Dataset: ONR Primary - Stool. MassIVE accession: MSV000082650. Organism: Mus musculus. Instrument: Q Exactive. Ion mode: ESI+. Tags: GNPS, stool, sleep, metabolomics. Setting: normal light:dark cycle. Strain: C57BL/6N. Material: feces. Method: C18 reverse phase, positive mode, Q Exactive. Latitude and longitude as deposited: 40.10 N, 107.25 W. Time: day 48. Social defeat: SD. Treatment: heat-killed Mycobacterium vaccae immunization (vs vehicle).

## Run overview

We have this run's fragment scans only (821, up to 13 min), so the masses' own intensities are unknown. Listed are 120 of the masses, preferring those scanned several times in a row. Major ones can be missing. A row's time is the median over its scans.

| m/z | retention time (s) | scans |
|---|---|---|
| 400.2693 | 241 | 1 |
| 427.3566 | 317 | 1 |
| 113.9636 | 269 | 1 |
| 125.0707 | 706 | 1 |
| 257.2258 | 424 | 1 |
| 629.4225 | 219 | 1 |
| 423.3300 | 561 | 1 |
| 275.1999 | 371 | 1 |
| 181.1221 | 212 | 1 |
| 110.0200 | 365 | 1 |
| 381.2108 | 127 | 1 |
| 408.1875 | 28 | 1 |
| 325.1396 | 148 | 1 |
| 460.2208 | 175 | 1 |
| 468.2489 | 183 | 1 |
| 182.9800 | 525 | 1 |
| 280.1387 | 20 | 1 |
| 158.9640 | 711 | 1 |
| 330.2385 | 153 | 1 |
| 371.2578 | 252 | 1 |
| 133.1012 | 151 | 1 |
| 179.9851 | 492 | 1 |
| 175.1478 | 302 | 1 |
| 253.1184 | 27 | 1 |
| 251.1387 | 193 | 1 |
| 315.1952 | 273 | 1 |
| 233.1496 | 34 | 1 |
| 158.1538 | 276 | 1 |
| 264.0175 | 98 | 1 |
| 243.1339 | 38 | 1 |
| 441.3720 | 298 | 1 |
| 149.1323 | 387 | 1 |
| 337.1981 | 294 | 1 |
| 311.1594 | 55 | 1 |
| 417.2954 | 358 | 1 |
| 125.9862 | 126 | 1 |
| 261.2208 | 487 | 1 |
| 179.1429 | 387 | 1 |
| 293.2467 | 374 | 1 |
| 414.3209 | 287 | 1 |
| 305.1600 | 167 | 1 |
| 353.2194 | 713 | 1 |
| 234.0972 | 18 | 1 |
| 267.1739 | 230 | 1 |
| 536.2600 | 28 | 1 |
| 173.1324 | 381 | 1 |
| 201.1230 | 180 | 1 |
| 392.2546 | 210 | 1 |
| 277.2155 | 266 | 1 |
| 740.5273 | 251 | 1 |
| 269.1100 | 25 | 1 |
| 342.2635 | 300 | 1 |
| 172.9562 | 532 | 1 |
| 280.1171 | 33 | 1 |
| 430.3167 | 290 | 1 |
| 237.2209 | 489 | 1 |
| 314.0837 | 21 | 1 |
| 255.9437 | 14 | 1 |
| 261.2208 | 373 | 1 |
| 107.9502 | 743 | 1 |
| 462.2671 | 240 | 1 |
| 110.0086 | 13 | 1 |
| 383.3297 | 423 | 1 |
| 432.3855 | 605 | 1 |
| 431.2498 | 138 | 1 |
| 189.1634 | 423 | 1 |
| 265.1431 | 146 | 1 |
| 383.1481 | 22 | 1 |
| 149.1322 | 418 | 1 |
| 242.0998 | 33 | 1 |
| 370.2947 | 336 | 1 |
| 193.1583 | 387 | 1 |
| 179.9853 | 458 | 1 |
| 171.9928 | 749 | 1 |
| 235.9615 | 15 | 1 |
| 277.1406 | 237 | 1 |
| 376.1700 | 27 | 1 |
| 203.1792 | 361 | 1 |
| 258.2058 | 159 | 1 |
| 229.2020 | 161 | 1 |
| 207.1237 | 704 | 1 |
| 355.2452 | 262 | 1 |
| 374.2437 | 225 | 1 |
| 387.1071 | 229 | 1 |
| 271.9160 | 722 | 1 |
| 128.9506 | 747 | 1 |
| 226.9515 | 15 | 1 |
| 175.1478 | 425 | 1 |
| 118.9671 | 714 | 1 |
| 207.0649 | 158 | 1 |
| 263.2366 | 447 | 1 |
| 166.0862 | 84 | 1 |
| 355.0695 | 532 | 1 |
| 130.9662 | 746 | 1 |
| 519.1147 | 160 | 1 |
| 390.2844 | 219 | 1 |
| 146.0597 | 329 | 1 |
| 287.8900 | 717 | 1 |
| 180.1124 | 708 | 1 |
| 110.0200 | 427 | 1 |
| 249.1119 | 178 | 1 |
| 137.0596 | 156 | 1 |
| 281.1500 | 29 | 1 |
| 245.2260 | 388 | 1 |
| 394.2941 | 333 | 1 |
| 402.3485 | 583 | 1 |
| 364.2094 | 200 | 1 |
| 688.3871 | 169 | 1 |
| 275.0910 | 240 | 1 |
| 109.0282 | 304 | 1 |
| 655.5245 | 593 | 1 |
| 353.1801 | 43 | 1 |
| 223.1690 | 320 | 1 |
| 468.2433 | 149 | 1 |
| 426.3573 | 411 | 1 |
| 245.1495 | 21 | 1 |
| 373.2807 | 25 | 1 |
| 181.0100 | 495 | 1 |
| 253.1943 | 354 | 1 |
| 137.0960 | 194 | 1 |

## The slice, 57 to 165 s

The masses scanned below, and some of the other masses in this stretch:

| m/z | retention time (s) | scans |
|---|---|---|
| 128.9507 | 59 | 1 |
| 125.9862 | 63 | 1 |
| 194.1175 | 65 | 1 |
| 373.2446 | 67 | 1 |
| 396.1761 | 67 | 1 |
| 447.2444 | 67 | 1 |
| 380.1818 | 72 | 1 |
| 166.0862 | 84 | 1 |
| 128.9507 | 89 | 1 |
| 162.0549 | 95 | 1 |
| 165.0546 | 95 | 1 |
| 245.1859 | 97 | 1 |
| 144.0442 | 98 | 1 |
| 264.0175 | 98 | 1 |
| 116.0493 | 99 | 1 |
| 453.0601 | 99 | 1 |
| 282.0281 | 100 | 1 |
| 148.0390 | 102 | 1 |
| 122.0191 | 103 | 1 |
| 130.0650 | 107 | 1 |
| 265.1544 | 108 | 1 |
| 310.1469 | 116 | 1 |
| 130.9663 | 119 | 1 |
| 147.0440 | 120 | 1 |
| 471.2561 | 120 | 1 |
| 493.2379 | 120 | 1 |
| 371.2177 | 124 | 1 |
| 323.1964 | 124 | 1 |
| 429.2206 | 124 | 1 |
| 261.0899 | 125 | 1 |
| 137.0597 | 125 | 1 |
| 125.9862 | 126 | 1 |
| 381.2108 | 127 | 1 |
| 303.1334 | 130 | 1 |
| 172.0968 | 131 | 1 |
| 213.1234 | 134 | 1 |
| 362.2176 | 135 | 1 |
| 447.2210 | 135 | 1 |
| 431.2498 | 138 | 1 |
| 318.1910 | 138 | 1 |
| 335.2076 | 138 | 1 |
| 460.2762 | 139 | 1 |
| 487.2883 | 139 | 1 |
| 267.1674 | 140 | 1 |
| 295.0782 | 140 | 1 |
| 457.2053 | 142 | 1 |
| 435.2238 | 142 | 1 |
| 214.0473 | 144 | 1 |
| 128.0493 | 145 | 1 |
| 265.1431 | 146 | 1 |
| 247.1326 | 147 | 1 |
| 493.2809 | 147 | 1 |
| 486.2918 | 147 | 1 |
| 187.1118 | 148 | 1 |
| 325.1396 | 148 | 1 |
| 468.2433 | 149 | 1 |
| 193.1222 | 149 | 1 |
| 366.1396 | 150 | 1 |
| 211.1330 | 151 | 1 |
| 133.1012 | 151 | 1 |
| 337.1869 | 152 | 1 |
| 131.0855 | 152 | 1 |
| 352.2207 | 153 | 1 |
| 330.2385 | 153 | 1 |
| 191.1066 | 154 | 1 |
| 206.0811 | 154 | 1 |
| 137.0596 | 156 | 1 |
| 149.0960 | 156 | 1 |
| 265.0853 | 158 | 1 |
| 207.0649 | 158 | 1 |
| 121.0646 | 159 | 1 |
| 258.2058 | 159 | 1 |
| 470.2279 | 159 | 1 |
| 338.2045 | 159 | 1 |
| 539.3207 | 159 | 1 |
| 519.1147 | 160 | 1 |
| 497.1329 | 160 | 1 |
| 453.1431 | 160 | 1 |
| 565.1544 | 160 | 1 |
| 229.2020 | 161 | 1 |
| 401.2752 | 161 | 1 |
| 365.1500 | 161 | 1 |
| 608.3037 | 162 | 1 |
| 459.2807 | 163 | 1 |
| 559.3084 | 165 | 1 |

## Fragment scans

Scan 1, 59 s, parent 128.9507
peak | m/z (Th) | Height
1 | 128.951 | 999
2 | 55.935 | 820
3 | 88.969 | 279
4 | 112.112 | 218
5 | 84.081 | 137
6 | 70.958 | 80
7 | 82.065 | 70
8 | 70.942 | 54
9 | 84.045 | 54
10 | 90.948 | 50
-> Reads as inorganic or metal-containing ion. Confidence 0.80.

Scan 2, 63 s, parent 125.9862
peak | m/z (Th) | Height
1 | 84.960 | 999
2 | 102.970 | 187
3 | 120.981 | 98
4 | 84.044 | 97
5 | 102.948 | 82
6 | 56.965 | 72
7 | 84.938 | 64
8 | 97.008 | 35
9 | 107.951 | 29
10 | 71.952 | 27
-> Reads as calcium adduct ion (CaC3H4NO2+). Confidence 0.65.

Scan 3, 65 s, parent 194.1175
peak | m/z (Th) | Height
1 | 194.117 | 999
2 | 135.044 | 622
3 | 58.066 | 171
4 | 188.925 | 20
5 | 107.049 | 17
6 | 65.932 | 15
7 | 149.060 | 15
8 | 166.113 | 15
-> [M]+ of C11H16NO2; best candidate, uncertain: (4-carboxyphenyl)methyl-trimethylazanium, C[N+](C)(C)Cc1ccc(C(=O)O)cc1. Confidence 0.58.
Structure candidates for C11H16NO2 [M]+, most likely first: (4-carboxyphenyl)methyl-trimethylazanium, C[N+](C)(C)Cc1ccc(C(=O)O)cc1: 0.58; (3-carboxyphenyl)methyl-trimethylazanium, C[N+](C)(C)Cc1cccc(C(=O)O)c1: 0.06; other: 0.36
Assigned peaks: 194.117 C11H16NO2+ precursor; 135.044 C8H7O2+ loss of C3H9N; 58.066 C3H8N+

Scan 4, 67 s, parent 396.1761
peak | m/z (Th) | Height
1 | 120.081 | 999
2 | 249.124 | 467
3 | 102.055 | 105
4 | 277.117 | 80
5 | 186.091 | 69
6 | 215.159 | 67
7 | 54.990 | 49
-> Tentatively Phe-Glu-Thr, CC(O)C(NC(=O)C(CCC(=O)O)NC(=O)C(N)Cc1ccccc1)C(=O)O or a related isomer (C18H25N3O7, [M+H]+). Confidence 0.52.
Structure candidates for C18H25N3O7 [M+H]+, most likely first: Phe-Glu-Thr, CC(O)C(NC(=O)C(CCC(=O)O)NC(=O)C(N)Cc1ccccc1)C(=O)O: 0.40; Glu-Phe-Thr, CC(O)C(NC(=O)C(Cc1ccccc1)NC(=O)C(N)CCC(=O)O)C(=O)O: 0.20; other: 0.40
Assigned peaks: 277.117 C14H17N2O4+; 249.124 C13H17N2O3+; 186.091 C12H12NO+; 120.081 C8H10N+; 102.055 C4H8NO2+

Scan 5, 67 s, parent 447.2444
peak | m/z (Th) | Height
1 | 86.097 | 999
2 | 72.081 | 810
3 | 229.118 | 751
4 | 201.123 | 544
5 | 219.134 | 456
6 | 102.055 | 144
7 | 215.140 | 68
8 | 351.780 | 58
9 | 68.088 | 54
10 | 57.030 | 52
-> Ion C19H35N4O8+, likely [M+H]+ of C19H34N4O8; structure open. Confidence 1.00. Class: Polypeptides.
Structure candidates for C19H34N4O8 [M+H]+, most likely first: CCC(C)C(NC(=O)C(CCC(=O)O)NC(=O)C(N)C(C)C)C(=O)NC(CO)C(=O)O (in silico): 0.16; other: 0.84
Assigned peaks: 229.118 C10H17N2O4+; 219.134 C9H19N2O4+; 215.140 C10H19N2O3+; 201.123 C9H17N2O3+; 102.055 C4H8NO2+; 86.097 C5H12N+; 72.081 C4H10N+

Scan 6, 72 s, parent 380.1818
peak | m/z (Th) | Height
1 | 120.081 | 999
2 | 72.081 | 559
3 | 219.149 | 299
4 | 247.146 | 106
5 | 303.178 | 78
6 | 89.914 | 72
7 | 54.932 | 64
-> Tentatively Val-Phe-Asp, CC(C)C(N)C(=O)NC(Cc1ccccc1)C(=O)NC(CC(=O)O)C(=O)O or a related isomer (C18H25N3O6, [M+H]+). Confidence 0.62. Class: Polypeptides.
Assigned peaks: 219.149 C13H19N2O+; 120.081 C8H10N+; 72.081 C4H10N+

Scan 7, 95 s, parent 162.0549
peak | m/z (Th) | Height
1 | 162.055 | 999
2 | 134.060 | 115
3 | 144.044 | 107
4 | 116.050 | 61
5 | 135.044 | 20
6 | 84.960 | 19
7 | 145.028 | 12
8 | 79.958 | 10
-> Ion C9H8NO2+, likely [M+H]+ of C9H7NO2; structure open. Confidence 0.91.
Assigned peaks: 162.055 C9H8NO2+ precursor; 145.028 C9H5O2+ loss of NH3; 144.044 C9H6NO+ loss of H2O; 135.044 C8H7O2+ loss of HCN; 134.060 C8H8NO+ loss of CO; 116.050 C8H6N+ loss of CH2O2

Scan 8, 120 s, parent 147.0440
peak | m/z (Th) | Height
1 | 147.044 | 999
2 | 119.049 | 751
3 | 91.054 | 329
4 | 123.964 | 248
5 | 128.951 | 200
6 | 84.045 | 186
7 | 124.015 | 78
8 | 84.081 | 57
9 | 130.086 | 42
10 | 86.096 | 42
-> The ion is C9H7O2+. Confidence 1.00.
Assigned peaks: 147.044 C9H7O2+ precursor; 119.049 C8H7O+ loss of CO; 91.054 C7H7+ loss of C2O2

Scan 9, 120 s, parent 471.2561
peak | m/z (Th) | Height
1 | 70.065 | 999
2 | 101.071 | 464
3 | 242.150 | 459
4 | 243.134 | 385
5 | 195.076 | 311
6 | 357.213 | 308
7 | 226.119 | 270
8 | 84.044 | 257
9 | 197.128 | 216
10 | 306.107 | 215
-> Ion C20H35N6O7+, likely [M+H]+ of C20H34N6O7; structure open. Confidence 1.00.
Structure candidates for C20H34N6O7 [M+H]+, most likely first: CC(C)CC(NC(=O)C(CCC(N)=O)NC(=O)C1CCCN1C(=O)C(N)CC(N)=O)C(=O)O (in silico): 0.09; CCC(C)C(NC(=O)C(CCC(N)=O)NC(=O)C1CCCN1C(=O)C(N)CC(N)=O)C(=O)O (in silico): 0.04; other: 0.87
Assigned peaks: 357.213 C16H29N4O5+; 243.134 C11H19N2O4+; 242.150 C11H20N3O3+; 226.119 C10H16N3O3+; 197.128 C10H17N2O2+; 195.076 C9H11N2O3+; 101.071 C4H9N2O+; 84.044 C4H6NO+; 70.065 C4H8N+

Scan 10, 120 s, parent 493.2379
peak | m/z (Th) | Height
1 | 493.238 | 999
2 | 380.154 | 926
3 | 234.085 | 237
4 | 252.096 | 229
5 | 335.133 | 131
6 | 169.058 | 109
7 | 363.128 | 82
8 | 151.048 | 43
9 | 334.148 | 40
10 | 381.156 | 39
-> Appears at about the same time as scan 9, and together they fit one molecule, C20H34N6O7, as [M+H]+ there and [M+Na]+ here. The ion is then C20H34N6NaO7+.
Structure candidates for C20H34N6O7 [M+Na]+, most likely first: CCC(C)C(NC(=O)C(CCC(N)=O)NC(=O)C1CCCN1C(=O)C(N)CC(N)=O)C(=O)O (in silico): 0.10; other: 0.90
Assigned peaks: 493.238 C20H34N6NaO7+ precursor; 380.154 C14H23N5NaO6+; 363.128 C14H20N4NaO6+; 335.133 C13H20N4NaO5+; 334.148 C13H21N5NaO4+; 252.096 C9H15N3NaO4+; 234.085 C9H13N3NaO3+; 169.058 C5H10N2NaO3+; 151.048 C5H8N2NaO2+

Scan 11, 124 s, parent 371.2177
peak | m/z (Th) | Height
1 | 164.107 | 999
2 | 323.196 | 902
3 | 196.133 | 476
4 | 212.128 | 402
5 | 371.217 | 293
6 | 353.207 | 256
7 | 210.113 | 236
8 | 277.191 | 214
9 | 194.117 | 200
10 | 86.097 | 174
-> Tentative composition C18H31N2O6+. Confidence 0.59.
Assigned peaks: 371.217 C18H31N2O6+ precursor; 353.207 C18H29N2O5+ loss of H2O; 323.196 C17H27N2O4+ loss of CH4O2; 277.191 C16H25N2O2+ loss of C2H6O4; 212.128 C11H18NO3+; 210.113 C11H16NO3+; 196.133 C11H18NO2+; 194.117 C11H16NO2+; 164.107 C10H14NO+; 86.097 C5H12N+

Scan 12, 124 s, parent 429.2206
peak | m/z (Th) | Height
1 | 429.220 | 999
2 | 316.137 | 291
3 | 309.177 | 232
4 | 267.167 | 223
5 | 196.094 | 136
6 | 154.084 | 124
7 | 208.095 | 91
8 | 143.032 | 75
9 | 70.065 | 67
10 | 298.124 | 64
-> Ion C18H34N2NaO8+, likely [M+Na]+ of C18H34N2O8; structure open. A better scan would help confirm this. Confidence 0.87.
Assigned peaks: 429.220 C18H34N2NaO8+ precursor; 316.137 C12H23NNaO7+; 309.177 C14H26N2NaO4+; 267.167 C12H24N2NaO3+; 208.095 C9H15NNaO3+; 196.094 C8H15NNaO3+; 154.084 C6H13NNaO2+; 143.032 C4H8NaO4+; 70.065 C4H8N+

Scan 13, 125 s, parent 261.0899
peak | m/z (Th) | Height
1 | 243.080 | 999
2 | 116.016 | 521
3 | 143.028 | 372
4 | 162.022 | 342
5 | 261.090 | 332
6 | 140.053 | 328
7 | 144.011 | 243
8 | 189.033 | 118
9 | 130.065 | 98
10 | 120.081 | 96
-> Ion C10H17N2O4S+, likely [M+H]+ of C10H16N2O4S; structure open. Confidence 0.78. Class: Carboxylic acids and derivatives.
Assigned peaks: 261.090 C10H17N2O4S+ precursor; 243.080 C10H15N2O3S+ loss of H2O; 189.033 C6H9N2O3S+ loss of C4H8O; 162.022 C5H8NO3S+ loss of C5H9NO; 144.011 C5H6NO2S+; 143.028 C5H7N2OS+; 140.053 C7H10NS+; 130.065 C9H8N+; 120.081 C8H10N+; 116.016 C4H6NOS+

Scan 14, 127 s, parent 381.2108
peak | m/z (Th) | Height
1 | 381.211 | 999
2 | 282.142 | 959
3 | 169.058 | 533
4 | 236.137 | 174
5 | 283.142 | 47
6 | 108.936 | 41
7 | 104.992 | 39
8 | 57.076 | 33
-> Ion C16H30N4NaO5+, likely [M+Na]+ of C16H30N4O5; structure open. Confidence 0.97.
Assigned peaks: 381.211 C16H30N4NaO5+ precursor; 282.142 C11H21N3NaO4+ loss of C5H9NO; 236.137 C10H19N3NaO2+; 169.058 C5H10N2NaO3+

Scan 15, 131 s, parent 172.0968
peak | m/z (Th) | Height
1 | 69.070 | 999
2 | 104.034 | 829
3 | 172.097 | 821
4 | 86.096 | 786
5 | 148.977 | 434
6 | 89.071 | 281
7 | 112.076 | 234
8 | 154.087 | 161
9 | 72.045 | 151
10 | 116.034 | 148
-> The ion is C8H14NO3+. Confidence 0.99.
Assigned peaks: 172.097 C8H14NO3+ precursor; 154.087 C8H12NO2+ loss of H2O; 116.034 C4H6NO3+ loss of C4H8; 112.076 C6H10NO+ loss of C2H4O2; 104.034 C3H6NO3+ loss of C5H8; 86.096 C5H12N+ loss of C3H2O3; 72.045 C3H6NO+; 69.070 C5H9+

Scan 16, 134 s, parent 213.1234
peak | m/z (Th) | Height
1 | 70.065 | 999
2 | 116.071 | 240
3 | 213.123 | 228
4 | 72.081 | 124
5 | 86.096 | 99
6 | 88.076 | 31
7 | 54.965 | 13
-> Tentatively Pro-Pro, O=C(O)C1CCCN1C(=O)C1CCCN1 or a related isomer (C10H16N2O3, [M+H]+). Confidence 0.60. Class: Carboxylic acids and derivatives.
Assigned peaks: 213.123 C10H17N2O3+ precursor; 116.071 C5H10NO2+ loss of C5H7NO; 86.096 C5H12N+; 72.081 C4H10N+; 70.065 C4H8N+

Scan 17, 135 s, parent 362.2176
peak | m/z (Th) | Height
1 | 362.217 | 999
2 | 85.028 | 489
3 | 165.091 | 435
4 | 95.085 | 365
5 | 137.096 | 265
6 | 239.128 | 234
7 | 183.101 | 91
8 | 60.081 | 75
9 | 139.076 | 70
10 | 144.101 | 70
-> [M+H]+ of CAR 10:1;O3, C17H31NO7. Confidence 0.96.
Assigned peaks: 362.217 C17H32NO7+ precursor; 183.101 C10H15O3+; 165.091 C10H13O2+; 144.101 C7H14NO2+; 139.076 C8H11O2+; 137.096 C9H13O+; 95.085 C7H11+; 85.028 C4H5O2+; 60.081 C3H10N+

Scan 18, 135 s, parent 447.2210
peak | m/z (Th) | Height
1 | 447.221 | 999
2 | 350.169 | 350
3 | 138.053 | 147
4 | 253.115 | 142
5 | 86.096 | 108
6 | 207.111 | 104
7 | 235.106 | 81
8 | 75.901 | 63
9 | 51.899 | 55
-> Comes out with scan 16, and together they fit one molecule, C10H16N2O3, as [M+H]+ there and [2M+Na]+ here. So this ion is probably C20H32N4NaO6+.
Assigned peaks: 447.221 C20H32N4NaO6+ precursor; 350.169 C15H25N3NaO5+ loss of C5H7NO; 253.115 C10H18N2NaO4+; 235.106 C10H16N2NaO3+; 207.111 C9H16N2NaO2+; 138.053 C5H9NNaO2+; 86.096 C5H12N+

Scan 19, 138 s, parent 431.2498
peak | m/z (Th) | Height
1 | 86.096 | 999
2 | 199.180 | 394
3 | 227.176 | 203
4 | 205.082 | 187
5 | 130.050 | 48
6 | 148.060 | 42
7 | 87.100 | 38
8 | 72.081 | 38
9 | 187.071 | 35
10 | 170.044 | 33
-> Ion C19H35N4O7+, likely [M+H]+ of C19H34N4O7; structure open. Confidence 0.98. Class: Polypeptides.
Assigned peaks: 227.176 C12H23N2O2+; 205.082 C7H13N2O5+; 199.180 C11H23N2O+; 148.060 C5H10NO4+; 130.050 C5H8NO3+; 86.096 C5H12N+

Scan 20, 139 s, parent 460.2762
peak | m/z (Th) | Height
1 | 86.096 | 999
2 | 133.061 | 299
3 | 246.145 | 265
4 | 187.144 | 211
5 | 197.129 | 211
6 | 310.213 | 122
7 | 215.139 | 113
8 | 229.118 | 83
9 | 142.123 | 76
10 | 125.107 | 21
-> Ion C20H38N5O7+, likely [M+H]+ of C20H37N5O7; structure open. Confidence 0.96.
Assigned peaks: 310.213 C16H28N3O3+; 246.145 C10H20N3O4+; 229.118 C10H17N2O4+; 215.139 C10H19N2O3+; 197.129 C10H17N2O2+; 187.144 C9H19N2O2+; 142.123 C8H16NO+; 133.061 C4H9N2O3+; 86.096 C5H12N+

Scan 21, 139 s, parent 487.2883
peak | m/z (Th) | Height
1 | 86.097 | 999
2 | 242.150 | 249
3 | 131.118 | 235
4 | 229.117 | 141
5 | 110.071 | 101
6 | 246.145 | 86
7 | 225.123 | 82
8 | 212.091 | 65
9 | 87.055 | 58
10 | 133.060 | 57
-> The ion is C21H39N6O7+. Confidence 1.00.
Assigned peaks: 246.145 C10H20N3O4+; 242.150 C11H20N3O3+; 229.117 C10H17N2O4+; 225.123 C11H17N2O3+; 212.091 C10H14NO4+; 133.060 C4H9N2O3+; 131.118 C6H15N2O+; 110.071 C5H8N3+; 87.055 C3H7N2O+; 86.097 C5H12N+

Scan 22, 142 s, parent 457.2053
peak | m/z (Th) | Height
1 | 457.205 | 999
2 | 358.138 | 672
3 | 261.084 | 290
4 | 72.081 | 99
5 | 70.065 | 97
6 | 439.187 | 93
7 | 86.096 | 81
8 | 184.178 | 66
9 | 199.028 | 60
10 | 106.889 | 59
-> Ion C21H30N4NaO6+, likely [M+Na]+ of C21H30N4O6; structure open. Confidence 0.97. Class: Polypeptides.
Assigned peaks: 457.205 C21H30N4NaO6+ precursor; 358.138 C16H21N3NaO5+ loss of C5H9NO; 86.096 C5H12N+; 72.081 C4H10N+; 70.065 C4H8N+

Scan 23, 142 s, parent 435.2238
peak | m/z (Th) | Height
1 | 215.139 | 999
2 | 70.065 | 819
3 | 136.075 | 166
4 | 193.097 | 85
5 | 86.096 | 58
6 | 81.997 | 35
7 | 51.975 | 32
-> Appears at about the same time as scan 22, and together they fit one molecule, C21H30N4O6, as [M+Na]+ there and [M+H]+ here. That would make the ion C21H31N4O6+.
Structure candidates for C21H30N4O6 [M+H]+, most likely first: CC(C)C(NC(=O)C1CCCN1C(=O)C(Cc1ccc(O)cc1)NC(=O)CN)C(=O)O (in silico): 0.21; other: 0.79
Assigned peaks: 215.139 C10H19N2O3+; 193.097 C10H13N2O2+; 136.075 C8H10NO+; 86.096 C5H12N+; 70.065 C4H8N+

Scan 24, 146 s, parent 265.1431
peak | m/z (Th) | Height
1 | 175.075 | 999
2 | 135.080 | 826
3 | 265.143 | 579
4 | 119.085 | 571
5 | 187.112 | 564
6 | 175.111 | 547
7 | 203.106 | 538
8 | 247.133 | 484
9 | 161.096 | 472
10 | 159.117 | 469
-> The ion is C15H21O4+. Confidence 1.00.
Assigned peaks: 265.143 C15H21O4+ precursor; 247.133 C15H19O3+ loss of H2O; 203.106 C13H15O2+ loss of C2H6O2; 187.112 C13H15O+ loss of C2H6O3; 175.111 C12H15O+ loss of C3H6O3; 175.075 C11H11O2+ loss of C4H10O2; 161.096 C11H13O+; 159.117 C12H15+; 135.080 C9H11O+; 119.085 C9H11+

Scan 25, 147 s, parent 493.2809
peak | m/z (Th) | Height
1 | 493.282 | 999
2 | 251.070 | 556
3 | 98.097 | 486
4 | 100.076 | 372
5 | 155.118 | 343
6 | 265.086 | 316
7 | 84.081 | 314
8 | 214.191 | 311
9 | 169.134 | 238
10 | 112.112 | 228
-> Ion C28H37N4O4+, likely [M+H]+ of C28H36N4O4; structure open. Confidence 0.96.
Structure candidates for C28H36N4O4 [M+H]+, most likely first: O=C1C2c3cc(ccc3OC2c2ccc(O)cc2)C2CC(O)=NCCCN1CCCCNCCCN2: 0.28; O=C1CC2NCCCNCCCCN(CCCN1)C(=O)C=Cc1ccc(O)c(c1)Oc1ccc2cc1: 0.17; O=C1CC2NCCCCNCCCN(CCCN1)C(=O)C1c3cc2ccc3OC1c1ccc(O)cc1: 0.05; O=C1CC2NCCCNCCCCN(CCCN1)C(=O)C1c3c(cccc32)OC1c1ccc(O)cc1: 0.04; other: 0.46
Assigned peaks: 493.282 C28H37N4O4+ precursor; 265.086 C17H13O3+; 251.070 C16H11O3+; 214.191 C11H24N3O+; 169.134 C9H17N2O+; 155.118 C8H15N2O+; 112.112 C7H14N+; 100.076 C5H10NO+; 98.097 C6H12N+; 84.081 C5H10N+

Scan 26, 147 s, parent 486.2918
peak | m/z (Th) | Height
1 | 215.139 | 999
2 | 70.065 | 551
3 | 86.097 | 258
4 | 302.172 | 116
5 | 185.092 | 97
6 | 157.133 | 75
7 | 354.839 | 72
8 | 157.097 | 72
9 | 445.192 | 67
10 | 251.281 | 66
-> Ion C22H40N5O7+, likely [M+H]+ of C22H39N5O7; structure open. Confidence 0.95. Class: Polypeptides.
Structure candidates for C22H39N5O7 [M+H]+, most likely first: CC(C)CC(NC(=O)C(C)N)C(=O)NC(CO)C(=O)N1CCCC1C(=O)NC(C(=O)O)C(C)C (in silico): 0.06; CC(C)CC(N)C(=O)NC(C)C(=O)NC(CO)C(=O)N1CCCC1C(=O)NC(C(=O)O)C(C)C (in silico): 0.06; other: 0.88
Assigned peaks: 215.139 C10H19N2O3+; 185.092 C8H13N2O3+; 157.133 C8H17N2O+; 157.097 C7H13N2O2+; 86.097 C5H12N+; 70.065 C4H8N+

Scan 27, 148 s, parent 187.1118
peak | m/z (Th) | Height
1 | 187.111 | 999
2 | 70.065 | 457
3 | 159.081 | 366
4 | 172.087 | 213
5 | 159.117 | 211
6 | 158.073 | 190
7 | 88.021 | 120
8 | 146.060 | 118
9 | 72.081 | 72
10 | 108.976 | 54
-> Losses from the precursor: CO to 159.117, C2H4 to 159.081. By mass alone: 159.117 C12H15+.

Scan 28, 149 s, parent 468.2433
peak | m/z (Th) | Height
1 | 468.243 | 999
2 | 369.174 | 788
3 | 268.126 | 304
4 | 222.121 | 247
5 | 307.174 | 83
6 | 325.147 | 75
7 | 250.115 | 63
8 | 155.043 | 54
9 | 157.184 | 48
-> Tentative composition C19H35N5NaO7+. Another ion of the same compound would help confirm this. Confidence 0.67.
Assigned peaks: 468.243 C19H35N5NaO7+ precursor; 369.174 C14H26N4NaO6+ loss of C5H9NO; 268.126 C10H19N3NaO4+; 222.121 C9H17N3NaO2+; 155.043 C4H8N2NaO3+

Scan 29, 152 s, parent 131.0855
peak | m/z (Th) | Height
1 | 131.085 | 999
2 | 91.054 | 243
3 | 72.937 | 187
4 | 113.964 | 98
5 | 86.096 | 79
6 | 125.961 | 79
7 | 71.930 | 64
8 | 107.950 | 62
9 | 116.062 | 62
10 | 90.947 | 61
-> By mass alone: 91.054 C7H7+. Commonly read as 91.054 (benzyl or tropylium), though other structures fit.

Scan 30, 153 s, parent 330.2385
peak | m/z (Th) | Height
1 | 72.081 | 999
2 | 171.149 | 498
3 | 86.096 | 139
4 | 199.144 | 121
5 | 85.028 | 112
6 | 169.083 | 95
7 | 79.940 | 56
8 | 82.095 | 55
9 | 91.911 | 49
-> Ion C16H32N3O4+, likely [M+H]+ of C16H31N3O4; structure open. Confidence 0.96.
Structure candidates for C16H31N3O4 [M+H]+, most likely first: Val-Val-Leu, CC(C)CC(NC(=O)C(NC(=O)C(N)C(C)C)C(C)C)C(=O)O: 0.29; Val-Val-Ile, CCC(C)C(NC(=O)C(NC(=O)C(N)C(C)C)C(C)C)C(=O)O: 0.18; other: 0.53
Assigned peaks: 199.144 C10H19N2O2+; 171.149 C9H19N2O+; 86.096 C5H12N+; 85.028 C4H5O2+; 72.081 C4H10N+

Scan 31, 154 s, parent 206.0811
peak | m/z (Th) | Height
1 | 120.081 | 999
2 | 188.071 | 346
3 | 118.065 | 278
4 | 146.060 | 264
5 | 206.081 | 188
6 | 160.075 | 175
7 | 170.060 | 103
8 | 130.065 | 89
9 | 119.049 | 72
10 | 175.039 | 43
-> The ion is C11H12NO3+. A better scan would help confirm this. Confidence 0.94.
Structure candidates for C11H11NO3 [M+H]+, most likely first: 3-(2,3-dihydroindol-1-yl)-3-oxopropanoic acid, O=C(O)CC(=O)N1CCc2ccccc21: 0.10; other: 0.90
Assigned peaks: 206.081 C11H12NO3+ precursor; 188.071 C11H10NO2+ loss of H2O; 175.039 C10H7O3+ loss of CH5N; 170.060 C11H8NO+ loss of 2 H2O; 160.075 C10H10NO+ loss of CH2O2; 146.060 C9H8NO+ loss of C2H4O2; 130.065 C9H8N+ loss of C2H4O3; 120.081 C8H10N+ loss of C3H2O3; 119.049 C8H7O+ loss of C3H5NO2; 118.065 C8H8N+ loss of C3H4O3

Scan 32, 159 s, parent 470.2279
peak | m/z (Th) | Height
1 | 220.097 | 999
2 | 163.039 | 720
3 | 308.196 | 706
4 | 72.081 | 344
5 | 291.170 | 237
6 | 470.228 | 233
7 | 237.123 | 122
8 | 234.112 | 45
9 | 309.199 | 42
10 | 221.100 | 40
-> Tentatively NCCCN(CCCCNC(=O)C=Cc1ccc(O)c(O)c1)C(=O)C=Cc1ccc(O)c(O)c1 or a related isomer (C25H31N3O6, [M+H]+). Confidence 0.52.
Assigned peaks: 470.228 C25H32N3O6+ precursor; 308.196 C16H26N3O3+; 291.170 C16H23N2O3+; 237.123 C12H17N2O3+; 234.112 C13H16NO3+; 220.097 C12H14NO3+; 163.039 C9H7O3+; 72.081 C4H10N+

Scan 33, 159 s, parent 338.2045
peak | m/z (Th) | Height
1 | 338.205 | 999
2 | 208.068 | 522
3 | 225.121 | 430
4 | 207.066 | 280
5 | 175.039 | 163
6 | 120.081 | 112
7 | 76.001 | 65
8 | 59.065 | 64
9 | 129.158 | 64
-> Tentative composition C15H29N3NaO4+. A better scan would help confirm this.

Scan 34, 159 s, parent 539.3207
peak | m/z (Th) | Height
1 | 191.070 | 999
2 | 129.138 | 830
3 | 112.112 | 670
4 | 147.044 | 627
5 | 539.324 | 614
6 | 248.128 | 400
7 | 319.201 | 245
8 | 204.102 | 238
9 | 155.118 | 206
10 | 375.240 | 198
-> Ion C30H43N4O5+, likely [M+H]+ of C30H42N4O5; structure open. Confidence 0.96.
Structure candidates for C30H42N4O5 [M+H]+, most likely first: COc1ccc(C=CC(=O)N2CCCCNCCCNC(c3ccc(O)cc3)CC(=O)NCCC2)cc1OC (in silico): 0.13; other: 0.87
Assigned peaks: 539.324 C30H43N4O5+ precursor; 375.240 C20H31N4O3+; 319.201 C18H27N2O3+; 248.128 C14H18NO3+; 204.102 C12H14NO2+; 191.070 C11H11O3+; 155.118 C8H15N2O+; 147.044 C9H7O2+; 129.138 C7H17N2+; 112.112 C7H14N+

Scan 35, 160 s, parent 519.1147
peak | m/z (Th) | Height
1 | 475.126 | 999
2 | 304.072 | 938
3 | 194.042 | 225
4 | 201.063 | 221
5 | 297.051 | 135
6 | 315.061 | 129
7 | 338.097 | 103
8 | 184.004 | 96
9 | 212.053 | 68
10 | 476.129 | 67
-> Ion C20H24N4NaO9S+, likely [M+Na]+ of C20H24N4O9S; structure open. Confidence 0.75. Class: Carboxylic acids and derivatives. Another ion of the same compound would help confirm this.
Assigned peaks: 475.126 C19H24N4NaO7S+ loss of CO2; 201.063 C9H10N2NaO2+; 194.042 C7H9NNaO4+; 184.004 C5H7NNaO3S+

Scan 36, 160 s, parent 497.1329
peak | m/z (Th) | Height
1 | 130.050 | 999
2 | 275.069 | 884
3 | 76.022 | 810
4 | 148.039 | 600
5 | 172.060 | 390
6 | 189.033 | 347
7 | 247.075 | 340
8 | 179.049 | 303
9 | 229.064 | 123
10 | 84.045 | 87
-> Elutes with scan 35, and the two masses fit one molecule, C20H24N4O9S, as [M+Na]+ there and [M+H]+ here. That would make the ion C20H25N4O9S+.
Assigned peaks: 172.060 C7H10NO4+; 148.039 C8H6NO2+; 130.050 C5H8NO3+; 84.045 C4H6NO+; 76.022 C2H6NS+

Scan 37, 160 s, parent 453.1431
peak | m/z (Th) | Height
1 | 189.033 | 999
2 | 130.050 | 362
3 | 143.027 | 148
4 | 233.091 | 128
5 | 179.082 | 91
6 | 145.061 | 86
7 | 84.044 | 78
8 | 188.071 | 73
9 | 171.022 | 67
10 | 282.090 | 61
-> Ion C19H25N4O7S+, likely [M+H]+ of C19H24N4O7S; structure open. Confidence 0.74.
Structure candidates for C19H24N4O7S [M+H]+, most likely first: CC(=O)NC(CCC(=O)NC(CSC=Nc1ccccc1)C(=O)NCC(=O)O)C(=O)O (in silico): 0.18; other: 0.82
Assigned peaks: 282.090 C12H16N3O3S+; 233.091 C12H13N2O3+; 188.071 C11H10NO2+; 179.082 C9H11N2O2+; 145.061 C5H9N2O3+; 143.027 C5H7N2OS+; 130.050 C5H8NO3+; 84.044 C4H6NO+

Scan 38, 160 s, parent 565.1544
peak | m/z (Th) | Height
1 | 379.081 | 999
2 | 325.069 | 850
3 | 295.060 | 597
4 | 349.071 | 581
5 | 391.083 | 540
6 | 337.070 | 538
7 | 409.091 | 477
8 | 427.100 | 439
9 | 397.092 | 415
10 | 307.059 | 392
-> [M+H]+ of C26H28O14. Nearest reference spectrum Isoschaftoside, O=c1cc(-c2ccc(O)cc2)oc2c(C3OC(CO)C(O)C(O)C3O)c(O)c(C3OCC(O)C(O)C3O)c(O)c12; the fit is partial, so an isomer is as likely. The spectrum does not separate it from Schaftoside (O=c1cc(-c2ccc(O)cc2)oc2c(C3OCC(O)C(O)C3O)c(O)c(C3OC(CO)C(O)C(O)C3O)c(O)c12).
Assigned peaks: 397.092 C21H17O8+; 337.070 C19H13O6+; 325.069 C18H13O6+; 307.059 C18H11O5+; 295.060 C17H11O5+

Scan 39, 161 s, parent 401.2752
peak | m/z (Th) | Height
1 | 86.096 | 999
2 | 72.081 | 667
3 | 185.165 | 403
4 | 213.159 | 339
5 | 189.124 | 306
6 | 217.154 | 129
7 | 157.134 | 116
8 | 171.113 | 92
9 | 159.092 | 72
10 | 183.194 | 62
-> Ion C19H37N4O5+, likely [M+H]+ of C19H36N4O5; structure open. Confidence 0.98.
Assigned peaks: 217.154 C10H21N2O3+; 213.159 C11H21N2O2+; 189.124 C8H17N2O3+; 185.165 C10H21N2O+; 171.113 C8H15N2O2+; 159.092 C10H11N2+; 157.134 C8H17N2O+; 86.096 C5H12N+; 72.081 C4H10N+

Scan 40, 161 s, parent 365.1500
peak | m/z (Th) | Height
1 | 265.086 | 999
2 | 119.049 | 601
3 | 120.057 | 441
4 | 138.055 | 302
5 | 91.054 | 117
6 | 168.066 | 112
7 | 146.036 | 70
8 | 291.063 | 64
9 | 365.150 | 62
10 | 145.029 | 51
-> Tentative composition C16H26N2NaO4S+. Another ion of the same compound would help confirm this. Confidence 0.70.
Assigned peaks: 365.150 C16H26N2NaO4S+ precursor; 168.066 C8H10NO3+; 138.055 C7H8NO2+; 120.057 C8H8O+•; 119.049 C8H7O+; 91.054 C7H7+

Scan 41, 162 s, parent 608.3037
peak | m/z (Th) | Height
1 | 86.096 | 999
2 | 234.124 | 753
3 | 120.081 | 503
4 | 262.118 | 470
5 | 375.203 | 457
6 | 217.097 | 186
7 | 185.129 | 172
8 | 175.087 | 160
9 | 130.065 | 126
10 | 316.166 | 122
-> Ion C27H42N7O9+, likely [M+H]+ of C27H41N7O9; structure open. Confidence 0.95. Class: Polypeptides.
Assigned peaks: 375.203 C19H27N4O4+; 316.166 C17H22N3O3+; 262.118 C13H16N3O3+; 234.124 C12H16N3O2+; 217.097 C12H13N2O2+; 185.129 C9H17N2O2+; 175.087 C10H11N2O+; 130.065 C9H8N+; 120.081 C8H10N+; 86.096 C5H12N+

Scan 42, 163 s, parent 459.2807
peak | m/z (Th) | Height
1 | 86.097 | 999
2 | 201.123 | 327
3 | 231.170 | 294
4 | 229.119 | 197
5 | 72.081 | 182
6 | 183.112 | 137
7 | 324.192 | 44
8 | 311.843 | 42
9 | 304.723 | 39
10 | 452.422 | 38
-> Ion C21H39N4O7+, likely [M+H]+ of C21H38N4O7; structure open. Confidence 0.96. Class: Polypeptides.
Structure candidates for C21H38N4O7 [M+H]+, most likely first: CC(C)CC(NC(=O)C(NC(=O)C(N)CCC(=O)O)C(C)C)C(=O)NC(C(=O)O)C(C)C (in silico): 0.16; other: 0.84
Assigned peaks: 324.192 C16H26N3O4+; 231.170 C11H23N2O3+; 229.119 C10H17N2O4+; 201.123 C9H17N2O3+; 183.112 C9H15N2O2+; 86.097 C5H12N+; 72.081 C4H10N+

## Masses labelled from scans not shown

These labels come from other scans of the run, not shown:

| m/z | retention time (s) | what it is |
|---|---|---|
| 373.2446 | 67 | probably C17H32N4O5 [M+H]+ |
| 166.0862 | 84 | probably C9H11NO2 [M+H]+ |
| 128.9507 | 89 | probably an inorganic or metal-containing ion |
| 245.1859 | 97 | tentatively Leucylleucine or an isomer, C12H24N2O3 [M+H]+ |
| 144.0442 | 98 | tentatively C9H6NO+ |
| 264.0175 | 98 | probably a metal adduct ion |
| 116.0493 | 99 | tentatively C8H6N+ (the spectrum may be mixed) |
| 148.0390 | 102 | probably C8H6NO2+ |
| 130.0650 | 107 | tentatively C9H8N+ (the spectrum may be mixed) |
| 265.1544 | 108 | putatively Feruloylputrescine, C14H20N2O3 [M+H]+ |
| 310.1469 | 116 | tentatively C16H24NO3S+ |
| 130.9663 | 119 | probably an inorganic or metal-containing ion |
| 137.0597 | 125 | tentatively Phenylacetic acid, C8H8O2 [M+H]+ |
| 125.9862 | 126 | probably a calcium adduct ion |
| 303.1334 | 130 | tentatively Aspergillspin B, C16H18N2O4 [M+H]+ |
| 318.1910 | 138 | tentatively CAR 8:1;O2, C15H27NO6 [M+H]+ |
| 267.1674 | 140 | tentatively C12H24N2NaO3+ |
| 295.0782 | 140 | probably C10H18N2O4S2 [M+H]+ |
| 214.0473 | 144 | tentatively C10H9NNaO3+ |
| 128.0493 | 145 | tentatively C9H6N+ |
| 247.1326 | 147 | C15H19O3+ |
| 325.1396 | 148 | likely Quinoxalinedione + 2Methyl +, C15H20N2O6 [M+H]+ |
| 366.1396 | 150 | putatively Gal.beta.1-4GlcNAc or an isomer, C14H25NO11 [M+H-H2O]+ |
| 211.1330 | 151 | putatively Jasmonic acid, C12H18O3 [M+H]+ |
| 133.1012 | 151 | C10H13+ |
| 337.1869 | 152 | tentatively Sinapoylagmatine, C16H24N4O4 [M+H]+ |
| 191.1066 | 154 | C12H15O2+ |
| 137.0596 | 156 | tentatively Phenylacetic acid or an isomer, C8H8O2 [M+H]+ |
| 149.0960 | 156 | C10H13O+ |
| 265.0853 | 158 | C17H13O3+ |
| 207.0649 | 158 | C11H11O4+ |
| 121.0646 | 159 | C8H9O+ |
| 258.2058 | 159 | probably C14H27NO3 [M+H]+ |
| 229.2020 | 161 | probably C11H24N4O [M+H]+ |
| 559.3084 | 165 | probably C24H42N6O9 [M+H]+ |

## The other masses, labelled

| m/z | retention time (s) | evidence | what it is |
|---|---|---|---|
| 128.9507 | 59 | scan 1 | probably an inorganic or metal-containing ion |
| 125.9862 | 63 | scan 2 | probably a calcium adduct ion |
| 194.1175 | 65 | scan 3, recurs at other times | tentatively (4-carboxyphenyl)methyl-trimethylazanium, C11H16NO2 [M]+, usually a lab contaminant (perhaps background, or a peak's tail) |
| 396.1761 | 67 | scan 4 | tentatively Phe-Glu-Thr or an isomer, C18H25N3O7 [M+H]+ |
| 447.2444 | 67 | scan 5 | probably C19H34N4O8 [M+H]+ |
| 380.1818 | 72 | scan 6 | tentatively Val-Phe-Asp or an isomer, C18H25N3O6 [M+H]+ |
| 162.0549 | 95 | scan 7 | probably C9H7NO2 [M+H]+ |
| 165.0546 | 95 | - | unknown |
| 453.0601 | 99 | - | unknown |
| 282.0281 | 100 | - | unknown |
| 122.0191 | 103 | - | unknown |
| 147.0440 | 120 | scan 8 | C9H7O2+ |
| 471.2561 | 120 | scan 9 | probably C20H34N6O7 [M+H]+ |
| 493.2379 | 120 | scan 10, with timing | probably [M+Na]+ of the molecule that gives 471.2561 (C20H34N6O7) |
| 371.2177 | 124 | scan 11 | tentatively C18H31N2O6+ |
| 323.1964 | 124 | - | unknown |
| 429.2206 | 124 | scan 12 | probably C18H34N2O8 [M+Na]+ |
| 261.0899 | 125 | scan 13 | probably C10H16N2O4S [M+H]+ |
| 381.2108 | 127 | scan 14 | probably C16H30N4O5 [M+Na]+ |
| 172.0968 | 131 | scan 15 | C8H14NO3+ |
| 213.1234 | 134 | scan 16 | tentatively Pro-Pro or an isomer, C10H16N2O3 [M+H]+ |
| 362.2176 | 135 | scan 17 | CAR 10:1;O3, C17H31NO7 [M+H]+ |
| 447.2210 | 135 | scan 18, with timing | probably [2M+Na]+ of the molecule that gives 213.1234 (tentatively Pro-Pro or an isomer) |
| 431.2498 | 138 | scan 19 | probably C19H34N4O7 [M+H]+ |
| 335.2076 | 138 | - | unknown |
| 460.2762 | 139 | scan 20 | probably C20H37N5O7 [M+H]+ |
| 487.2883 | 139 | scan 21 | C21H39N6O7+ |
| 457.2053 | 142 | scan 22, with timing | probably [M+Na]+ of the molecule that gives 435.2238 (C21H30N4O6) |
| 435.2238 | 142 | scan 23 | probably C21H30N4O6 [M+H]+ |
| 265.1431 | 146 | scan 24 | C15H21O4+ |
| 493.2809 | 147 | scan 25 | probably C28H36N4O4 [M+H]+ |
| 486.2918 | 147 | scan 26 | probably C22H39N5O7 [M+H]+ |
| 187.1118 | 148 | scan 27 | unknown |
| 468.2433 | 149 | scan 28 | tentatively C19H35N5NaO7+ |
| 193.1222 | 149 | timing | probably [M+H-H2O]+ of the molecule that gives 211.1330 (putatively Jasmonic acid) |
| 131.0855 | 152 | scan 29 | unknown |
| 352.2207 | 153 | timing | probably [M+Na]+ of the molecule that gives 330.2385 (C16H31N3O4) |
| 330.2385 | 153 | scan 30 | probably C16H31N3O4 [M+H]+ |
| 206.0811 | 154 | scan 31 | probably C11H12NO3+ |
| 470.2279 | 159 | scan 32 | tentatively NCCCN(CCCCNC(=O)C=Cc1ccc(O)c(O)c1)C(=O)C=Cc1ccc(O)c(O)c1 or an isomer, C25H31N3O6 [M+H]+ |
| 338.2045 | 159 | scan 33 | tentatively C15H29N3NaO4+ |
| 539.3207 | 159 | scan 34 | probably C30H42N4O5 [M+H]+ |
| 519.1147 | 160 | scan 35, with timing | probably [M+Na]+ of the molecule that gives 497.1329 (C20H24N4O9S) |
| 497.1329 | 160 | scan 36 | probably C20H24N4O9S [M+H]+ |
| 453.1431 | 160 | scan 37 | probably C19H24N4O7S [M+H]+ |
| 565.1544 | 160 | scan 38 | tentatively Isoschaftoside or an isomer, C26H28O14 [M+H]+ |
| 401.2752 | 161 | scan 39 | probably C19H36N4O5 [M+H]+ |
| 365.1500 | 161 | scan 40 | tentatively C16H26N2NaO4S+ |
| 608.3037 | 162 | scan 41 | probably C27H41N7O9 [M+H]+ |
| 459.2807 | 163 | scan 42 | probably C21H38N4O7 [M+H]+ |

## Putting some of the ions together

- At 120 s, 2 masses probably come from one molecule, C20H34N6O7: 471.2561 [M+H]+ and 493.2379 [M+Na]+.
- At 134 s, 2 masses probably come from one molecule, tentatively Pro-Pro or an isomer (C10H16N2O3): 213.1234 [M+H]+ and 447.2210 [2M+Na]+.
- At 142 s, 2 masses probably come from one molecule, C21H30N4O6: 435.2238 [M+H]+ and 457.2053 [M+Na]+.
- At 151 s, 2 masses probably come from one molecule, putatively Jasmonic acid (C12H18O3): 211.1330 [M+H]+ and 193.1222 [M+H-H2O]+.
- At 153 s, 2 masses probably come from one molecule, C16H31N3O4: 330.2385 [M+H]+ and 352.2207 [M+Na]+.
- At 160 s, 2 masses probably come from one molecule, C20H24N4O9S: 497.1329 [M+H]+ and 519.1147 [M+Na]+.